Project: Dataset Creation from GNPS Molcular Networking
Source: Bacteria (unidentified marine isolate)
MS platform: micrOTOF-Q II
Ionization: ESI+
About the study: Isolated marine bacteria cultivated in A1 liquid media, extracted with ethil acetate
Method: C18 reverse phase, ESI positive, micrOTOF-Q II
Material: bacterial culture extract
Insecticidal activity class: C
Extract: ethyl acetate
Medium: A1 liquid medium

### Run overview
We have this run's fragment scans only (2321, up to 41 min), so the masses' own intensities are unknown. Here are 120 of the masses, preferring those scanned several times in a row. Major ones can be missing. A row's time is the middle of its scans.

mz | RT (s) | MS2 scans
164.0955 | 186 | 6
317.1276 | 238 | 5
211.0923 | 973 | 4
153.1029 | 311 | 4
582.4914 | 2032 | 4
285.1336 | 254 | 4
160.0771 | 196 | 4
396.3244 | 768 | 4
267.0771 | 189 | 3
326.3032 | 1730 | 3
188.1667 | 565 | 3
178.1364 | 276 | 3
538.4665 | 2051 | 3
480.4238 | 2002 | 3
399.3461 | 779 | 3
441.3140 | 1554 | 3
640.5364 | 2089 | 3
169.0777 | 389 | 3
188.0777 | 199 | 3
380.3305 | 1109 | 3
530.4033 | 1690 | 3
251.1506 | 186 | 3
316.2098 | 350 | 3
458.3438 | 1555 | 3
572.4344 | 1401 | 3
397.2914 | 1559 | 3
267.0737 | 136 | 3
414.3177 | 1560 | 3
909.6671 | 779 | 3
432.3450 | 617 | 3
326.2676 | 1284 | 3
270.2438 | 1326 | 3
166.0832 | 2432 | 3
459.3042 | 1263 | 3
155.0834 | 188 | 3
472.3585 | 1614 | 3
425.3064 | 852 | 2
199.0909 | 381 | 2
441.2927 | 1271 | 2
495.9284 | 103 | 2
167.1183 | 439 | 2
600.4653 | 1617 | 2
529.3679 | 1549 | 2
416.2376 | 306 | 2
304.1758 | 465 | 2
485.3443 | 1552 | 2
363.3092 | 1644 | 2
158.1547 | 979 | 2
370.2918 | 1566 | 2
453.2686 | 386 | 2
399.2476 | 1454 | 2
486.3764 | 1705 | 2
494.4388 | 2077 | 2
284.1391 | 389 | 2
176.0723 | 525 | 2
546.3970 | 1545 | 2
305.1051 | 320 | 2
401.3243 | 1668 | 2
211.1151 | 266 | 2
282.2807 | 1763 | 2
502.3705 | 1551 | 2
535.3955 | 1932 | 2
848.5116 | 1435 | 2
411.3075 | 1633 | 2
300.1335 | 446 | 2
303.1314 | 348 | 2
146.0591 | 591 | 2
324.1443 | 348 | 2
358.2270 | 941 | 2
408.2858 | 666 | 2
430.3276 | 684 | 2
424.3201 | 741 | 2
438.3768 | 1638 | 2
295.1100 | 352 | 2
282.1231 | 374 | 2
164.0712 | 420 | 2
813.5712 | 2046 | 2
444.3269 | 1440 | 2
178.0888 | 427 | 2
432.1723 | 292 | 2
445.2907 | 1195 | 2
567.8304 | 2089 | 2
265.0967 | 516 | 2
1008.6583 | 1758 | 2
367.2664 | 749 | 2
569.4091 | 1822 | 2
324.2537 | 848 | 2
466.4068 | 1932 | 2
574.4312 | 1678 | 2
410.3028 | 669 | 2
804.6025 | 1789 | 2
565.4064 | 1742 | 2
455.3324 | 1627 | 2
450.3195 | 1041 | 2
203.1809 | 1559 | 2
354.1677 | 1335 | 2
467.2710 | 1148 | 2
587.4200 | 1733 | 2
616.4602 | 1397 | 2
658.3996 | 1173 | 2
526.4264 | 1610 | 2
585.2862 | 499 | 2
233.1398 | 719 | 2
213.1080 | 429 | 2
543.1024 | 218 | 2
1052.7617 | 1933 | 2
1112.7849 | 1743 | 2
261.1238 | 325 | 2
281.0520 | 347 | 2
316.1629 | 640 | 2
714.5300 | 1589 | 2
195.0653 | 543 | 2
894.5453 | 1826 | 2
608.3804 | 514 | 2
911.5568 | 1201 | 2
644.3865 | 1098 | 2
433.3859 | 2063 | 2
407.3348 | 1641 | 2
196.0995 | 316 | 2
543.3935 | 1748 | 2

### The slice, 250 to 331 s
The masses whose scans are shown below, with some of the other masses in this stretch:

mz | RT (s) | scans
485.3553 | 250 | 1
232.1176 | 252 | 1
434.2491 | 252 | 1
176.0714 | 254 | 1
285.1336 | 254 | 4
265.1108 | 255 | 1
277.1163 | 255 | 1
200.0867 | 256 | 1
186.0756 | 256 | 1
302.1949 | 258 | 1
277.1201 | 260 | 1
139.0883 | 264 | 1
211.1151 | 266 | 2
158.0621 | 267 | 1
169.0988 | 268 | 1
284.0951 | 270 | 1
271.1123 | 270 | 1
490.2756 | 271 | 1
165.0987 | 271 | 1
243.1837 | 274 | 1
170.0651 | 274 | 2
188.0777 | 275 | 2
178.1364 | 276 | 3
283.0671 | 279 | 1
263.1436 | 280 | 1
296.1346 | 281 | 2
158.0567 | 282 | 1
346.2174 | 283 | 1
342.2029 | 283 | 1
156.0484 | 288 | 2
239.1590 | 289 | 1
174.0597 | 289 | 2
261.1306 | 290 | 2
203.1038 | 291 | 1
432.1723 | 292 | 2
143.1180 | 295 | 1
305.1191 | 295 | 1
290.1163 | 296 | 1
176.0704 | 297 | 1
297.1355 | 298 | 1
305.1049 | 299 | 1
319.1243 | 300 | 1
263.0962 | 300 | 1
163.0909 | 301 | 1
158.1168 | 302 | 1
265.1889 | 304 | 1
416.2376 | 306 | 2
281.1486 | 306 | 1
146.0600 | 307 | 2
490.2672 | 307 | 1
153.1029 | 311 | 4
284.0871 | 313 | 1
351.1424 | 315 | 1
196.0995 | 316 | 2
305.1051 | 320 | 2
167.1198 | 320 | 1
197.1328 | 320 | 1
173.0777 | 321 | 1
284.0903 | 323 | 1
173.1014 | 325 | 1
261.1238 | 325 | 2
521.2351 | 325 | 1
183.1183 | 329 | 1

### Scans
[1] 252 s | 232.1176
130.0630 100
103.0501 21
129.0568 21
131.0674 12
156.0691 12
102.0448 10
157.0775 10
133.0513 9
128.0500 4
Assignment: Tentative formulas, best first: C10H18NO5+, score 0.32; C14H18NS+, score 0.13.

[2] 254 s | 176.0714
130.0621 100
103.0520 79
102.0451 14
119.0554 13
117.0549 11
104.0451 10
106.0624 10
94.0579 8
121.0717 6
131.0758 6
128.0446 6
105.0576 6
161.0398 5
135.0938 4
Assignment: Ion formula C10H10NO2+; adduct and structure open. This scan alone may not settle the call.

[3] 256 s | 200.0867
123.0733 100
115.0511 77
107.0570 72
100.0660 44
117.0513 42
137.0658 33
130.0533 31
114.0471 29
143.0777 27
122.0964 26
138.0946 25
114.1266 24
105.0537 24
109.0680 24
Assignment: By mass alone: 122.0964 C8H12N+, 105.0537 C4H9O3+.

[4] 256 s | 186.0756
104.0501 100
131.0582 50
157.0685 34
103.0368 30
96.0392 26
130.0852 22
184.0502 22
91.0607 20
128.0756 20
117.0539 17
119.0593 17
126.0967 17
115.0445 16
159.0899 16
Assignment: By mass alone: 103.0368 C4H7O3+.

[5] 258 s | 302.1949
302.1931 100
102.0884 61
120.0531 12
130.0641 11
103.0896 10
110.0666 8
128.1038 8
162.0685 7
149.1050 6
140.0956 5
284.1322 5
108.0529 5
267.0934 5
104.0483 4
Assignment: Ion formula C15H28NO5+; adduct and structure open. This scan alone may not settle the call.

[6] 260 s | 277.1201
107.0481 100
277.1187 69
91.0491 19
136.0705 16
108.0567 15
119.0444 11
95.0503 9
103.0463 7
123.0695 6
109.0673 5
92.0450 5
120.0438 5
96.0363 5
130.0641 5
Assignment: Ion formula probably C14H17N2O4+. Estimated probability 0.63.
Peaks: 91.0491 C2H7N2O2+; 95.0503 C6H7O+; 107.0481 C7H7O+; 119.0444 C3H7N2O3+; 120.0438 C7H6NO+; 130.0641 C9H8N+; 277.1187 C14H17N2O4+ (precursor)
Chance of each structure for C14H16N2O4 [M+H]+: cyclo(3-Hydroxy-Pro-Tyr), O=C1NC(Cc2ccc(O)cc2)C(=O)N2CC(O)CC12 0.14; something else 0.86

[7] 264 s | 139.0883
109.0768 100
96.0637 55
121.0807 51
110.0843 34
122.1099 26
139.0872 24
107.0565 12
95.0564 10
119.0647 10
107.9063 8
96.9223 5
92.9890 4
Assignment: Ion formula probably C7H11N2O+. This scan alone may not settle the call.

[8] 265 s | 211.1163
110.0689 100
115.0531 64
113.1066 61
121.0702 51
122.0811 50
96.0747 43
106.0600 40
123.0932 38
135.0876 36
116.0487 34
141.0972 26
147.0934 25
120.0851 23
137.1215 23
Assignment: By mass alone: 113.1066 C6H13N2+.

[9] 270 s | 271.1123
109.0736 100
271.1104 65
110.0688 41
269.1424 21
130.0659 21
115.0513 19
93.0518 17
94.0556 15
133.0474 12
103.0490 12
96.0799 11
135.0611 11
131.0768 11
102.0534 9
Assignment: By mass alone: 102.0534 C4H8NO2+.

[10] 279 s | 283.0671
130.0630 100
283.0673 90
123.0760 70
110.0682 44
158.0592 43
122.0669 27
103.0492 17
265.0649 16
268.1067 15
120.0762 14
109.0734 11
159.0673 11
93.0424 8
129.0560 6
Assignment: Ion formula probably C11H15N4OS2+. This scan alone may not settle the call.

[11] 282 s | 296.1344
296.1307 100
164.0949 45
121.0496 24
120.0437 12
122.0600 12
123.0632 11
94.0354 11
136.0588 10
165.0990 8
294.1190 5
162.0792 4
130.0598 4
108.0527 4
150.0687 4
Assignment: [M+H]+ of C12H17N5O4; best candidate, uncertain: N6,N6-Dimethyladenosine, CN(C)c1ncnc2c1ncn2C1OC(CO)C(O)C1O. Estimated probability 0.57. Likely class: Purine nucleosides.
Peaks: 120.0437 C7H6NO+; 122.0600 C7H8NO+; 130.0598 C4H8N3O2+; 136.0588 C4H10NO4+; 296.1307 C12H18N5O4+ (precursor)
Chance of each structure for C12H17N5O4 [M+H]+: N6,N6-Dimethyladenosine, CN(C)c1ncnc2c1ncn2C1OC(CO)C(O)C1O 0.57; CN(C)c1ncnc2ncn(C3OC(CO)C(O)C3O)c12 0.14; 2-[6-(dimethylamino)purin-9-yl]oxane-3,4,5-triol, CN(C)c1ncnc2c1ncn2C1OCC(O)C(O)C1O 0.04; something else 0.25

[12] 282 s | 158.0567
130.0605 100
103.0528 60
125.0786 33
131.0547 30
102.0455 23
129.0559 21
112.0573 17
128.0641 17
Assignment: [M+Na]+ of C8H9NO; best candidate, uncertain: N-benzylformamide, O=CNCc1ccccc1. Estimated probability 0.51.
Peaks: 130.0605 C7H9NNa+ (loss of CO)

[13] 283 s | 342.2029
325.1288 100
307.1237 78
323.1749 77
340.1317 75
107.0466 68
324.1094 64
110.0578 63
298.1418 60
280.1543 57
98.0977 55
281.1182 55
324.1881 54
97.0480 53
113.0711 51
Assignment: Precursor loses H2O to 324.1881. By mass alone: 113.0711 C5H9N2O+, 98.0977 C6H12N+.

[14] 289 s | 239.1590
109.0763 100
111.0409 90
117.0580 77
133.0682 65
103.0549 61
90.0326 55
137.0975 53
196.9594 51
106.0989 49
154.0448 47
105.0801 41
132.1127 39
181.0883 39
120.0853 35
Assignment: By mass alone: 132.1127 C5H14N3O+, 109.0763 C6H9N2+.

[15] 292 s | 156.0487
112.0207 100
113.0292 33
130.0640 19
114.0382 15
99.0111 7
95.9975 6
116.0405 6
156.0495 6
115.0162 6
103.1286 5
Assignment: Tentative formulas, best first: C7H10NOS+, score 0.71. Top candidate: [M+H]+ of C7H9NOS. If C7H10NOS+: assigned product ions: 114.0382 C5H8NS+, 112.0207 C5H6NS+. Precursor loses C2H2O to 114.0382.

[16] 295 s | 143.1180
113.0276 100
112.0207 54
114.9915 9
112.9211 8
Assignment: Ion formula C7H15N2O+; adduct and structure open. Some main peaks are unassigned, so the spectrum may be mixed.

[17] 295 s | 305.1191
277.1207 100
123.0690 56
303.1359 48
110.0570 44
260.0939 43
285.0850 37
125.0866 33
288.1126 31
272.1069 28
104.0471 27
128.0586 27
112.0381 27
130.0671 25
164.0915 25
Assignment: Precursor loses CO to 277.1207, CH3NO to 260.0939.

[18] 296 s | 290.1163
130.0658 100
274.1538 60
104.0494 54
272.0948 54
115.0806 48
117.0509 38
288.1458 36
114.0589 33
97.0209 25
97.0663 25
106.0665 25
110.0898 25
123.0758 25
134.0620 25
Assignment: Unknown.

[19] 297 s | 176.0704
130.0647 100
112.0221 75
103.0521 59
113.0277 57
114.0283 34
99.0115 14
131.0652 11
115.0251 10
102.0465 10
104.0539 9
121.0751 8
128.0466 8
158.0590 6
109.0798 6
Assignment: Ion C10H10NO2+, likely [M+H]+ of C10H9NO2; structure open. Some main peaks are unassigned, so the spectrum may be mixed.

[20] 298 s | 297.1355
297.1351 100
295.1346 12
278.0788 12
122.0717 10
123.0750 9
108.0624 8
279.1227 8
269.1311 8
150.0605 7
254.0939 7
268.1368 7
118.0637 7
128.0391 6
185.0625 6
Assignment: Precursor loses H2O to 279.1227.

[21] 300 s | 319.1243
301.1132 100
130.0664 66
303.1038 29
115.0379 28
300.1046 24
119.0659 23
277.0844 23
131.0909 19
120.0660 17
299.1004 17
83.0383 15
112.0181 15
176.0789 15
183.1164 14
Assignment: Precursor loses H2O to 301.1132.

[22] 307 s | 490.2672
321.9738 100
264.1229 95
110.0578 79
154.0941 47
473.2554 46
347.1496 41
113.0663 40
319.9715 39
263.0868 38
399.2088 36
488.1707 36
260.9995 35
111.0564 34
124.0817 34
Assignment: By mass alone: 111.0564 C5H7N2O+.

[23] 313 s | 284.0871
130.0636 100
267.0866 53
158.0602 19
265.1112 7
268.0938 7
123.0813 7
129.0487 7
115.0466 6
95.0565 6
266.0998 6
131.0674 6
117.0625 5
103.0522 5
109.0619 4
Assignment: Tentative formulas, best first: C11H14N3O6+, score 0.38.

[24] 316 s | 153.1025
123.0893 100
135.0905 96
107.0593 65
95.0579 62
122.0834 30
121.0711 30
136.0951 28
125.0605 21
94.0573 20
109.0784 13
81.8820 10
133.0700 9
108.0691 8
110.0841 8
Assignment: Ion C8H13N2O+, likely [M+H]+ of C8H12N2O; structure open. Estimated probability 0.87. Likely class: Diazines. This scan alone may not settle the call.
Peaks: 107.0593 C6H7N2+ (loss of C2H6O); 123.0893 C7H11N2+ (loss of CH2O); 135.0905 C8H11N2+ (loss of H2O)
Chance of each structure for C8H12N2O [M+H]+: 2-(3,6-dimethylpyrazin-2-yl)ethanol, Cc1cnc(C)c(CCO)n1 0.13; CCc1cncc(CCO)n1 (in silico) 0.03; Cc1cnc(CCO)c(C)n1 (in silico) 0.03; CCc1cnc(CCO)cn1 (in silico) 0.03; something else 0.78

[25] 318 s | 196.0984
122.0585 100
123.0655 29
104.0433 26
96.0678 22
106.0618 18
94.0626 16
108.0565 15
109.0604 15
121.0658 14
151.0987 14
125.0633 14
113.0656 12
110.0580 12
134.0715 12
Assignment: Ion formula probably C10H14NO3+. Estimated probability 0.60.
Peaks: 110.0580 C6H8NO+ (loss of C4H6O2); 121.0658 C8H9O+ (loss of C2H5NO2); 122.0585 C7H8NO+ (loss of C3H6O2)

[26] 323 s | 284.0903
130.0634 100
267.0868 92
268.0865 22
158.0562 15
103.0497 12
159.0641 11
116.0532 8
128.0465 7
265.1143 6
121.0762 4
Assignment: Ion formula probably C14H15NNaO4+. This ion alone may not settle the call. Estimated probability 0.62.
Peaks: 128.0465 C7H7NNa+; 158.0562 C8H9NNaO+; 159.0641 C7H11O4+

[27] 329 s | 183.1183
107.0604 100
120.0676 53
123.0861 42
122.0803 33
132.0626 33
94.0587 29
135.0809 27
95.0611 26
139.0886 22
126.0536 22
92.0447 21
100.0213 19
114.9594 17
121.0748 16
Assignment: By mass alone: 122.0803 C4H12NO3+.

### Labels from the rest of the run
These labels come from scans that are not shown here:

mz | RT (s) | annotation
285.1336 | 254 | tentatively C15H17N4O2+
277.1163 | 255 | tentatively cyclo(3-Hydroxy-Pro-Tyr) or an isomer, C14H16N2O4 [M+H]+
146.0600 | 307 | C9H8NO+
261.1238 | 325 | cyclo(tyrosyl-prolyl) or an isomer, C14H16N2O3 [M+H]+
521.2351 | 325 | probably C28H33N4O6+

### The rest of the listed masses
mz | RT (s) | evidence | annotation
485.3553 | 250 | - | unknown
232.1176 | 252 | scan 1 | unknown
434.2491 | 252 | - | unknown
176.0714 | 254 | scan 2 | probably C10H10NO2+
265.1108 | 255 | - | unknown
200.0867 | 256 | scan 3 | unknown
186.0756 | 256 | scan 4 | unknown
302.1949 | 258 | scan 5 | probably C15H28NO5+
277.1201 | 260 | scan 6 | tentatively C14H17N2O4+
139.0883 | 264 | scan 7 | tentatively C7H11N2O+
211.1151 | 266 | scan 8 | unknown
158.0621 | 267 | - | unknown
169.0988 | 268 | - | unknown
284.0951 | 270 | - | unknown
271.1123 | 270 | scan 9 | unknown
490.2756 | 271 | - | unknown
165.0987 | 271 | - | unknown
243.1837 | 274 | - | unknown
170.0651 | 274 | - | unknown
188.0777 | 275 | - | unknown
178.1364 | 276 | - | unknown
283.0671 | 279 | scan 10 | tentatively C11H15N4OS2+
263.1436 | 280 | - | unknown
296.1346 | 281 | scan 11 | tentatively N6,N6-Dimethyladenosine, C12H17N5O4 [M+H]+
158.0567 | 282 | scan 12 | tentatively N-benzylformamide, C8H9NO [M+Na]+
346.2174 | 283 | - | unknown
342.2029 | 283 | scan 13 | unknown
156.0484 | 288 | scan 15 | unknown
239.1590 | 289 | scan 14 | unknown
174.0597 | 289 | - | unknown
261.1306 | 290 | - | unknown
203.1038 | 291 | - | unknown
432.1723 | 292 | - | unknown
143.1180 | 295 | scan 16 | probably C7H15N2O+ (the spectrum may be mixed)
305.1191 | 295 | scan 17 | unknown
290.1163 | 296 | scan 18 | unknown
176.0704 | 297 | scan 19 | probably C10H9NO2 [M+H]+ (the spectrum may be mixed)
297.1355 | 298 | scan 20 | unknown
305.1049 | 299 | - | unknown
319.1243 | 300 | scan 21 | unknown
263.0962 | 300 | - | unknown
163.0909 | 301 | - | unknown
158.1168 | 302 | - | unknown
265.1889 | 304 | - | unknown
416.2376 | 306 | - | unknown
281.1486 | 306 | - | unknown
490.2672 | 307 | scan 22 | unknown
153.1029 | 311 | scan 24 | probably C8H12N2O [M+H]+
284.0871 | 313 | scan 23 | unknown
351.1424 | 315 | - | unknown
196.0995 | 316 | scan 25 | tentatively C10H14NO3+
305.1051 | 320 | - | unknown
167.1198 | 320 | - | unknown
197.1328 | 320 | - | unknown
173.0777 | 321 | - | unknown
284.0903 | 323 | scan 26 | tentatively C14H15NNaO4+
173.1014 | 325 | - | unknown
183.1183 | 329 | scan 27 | unknown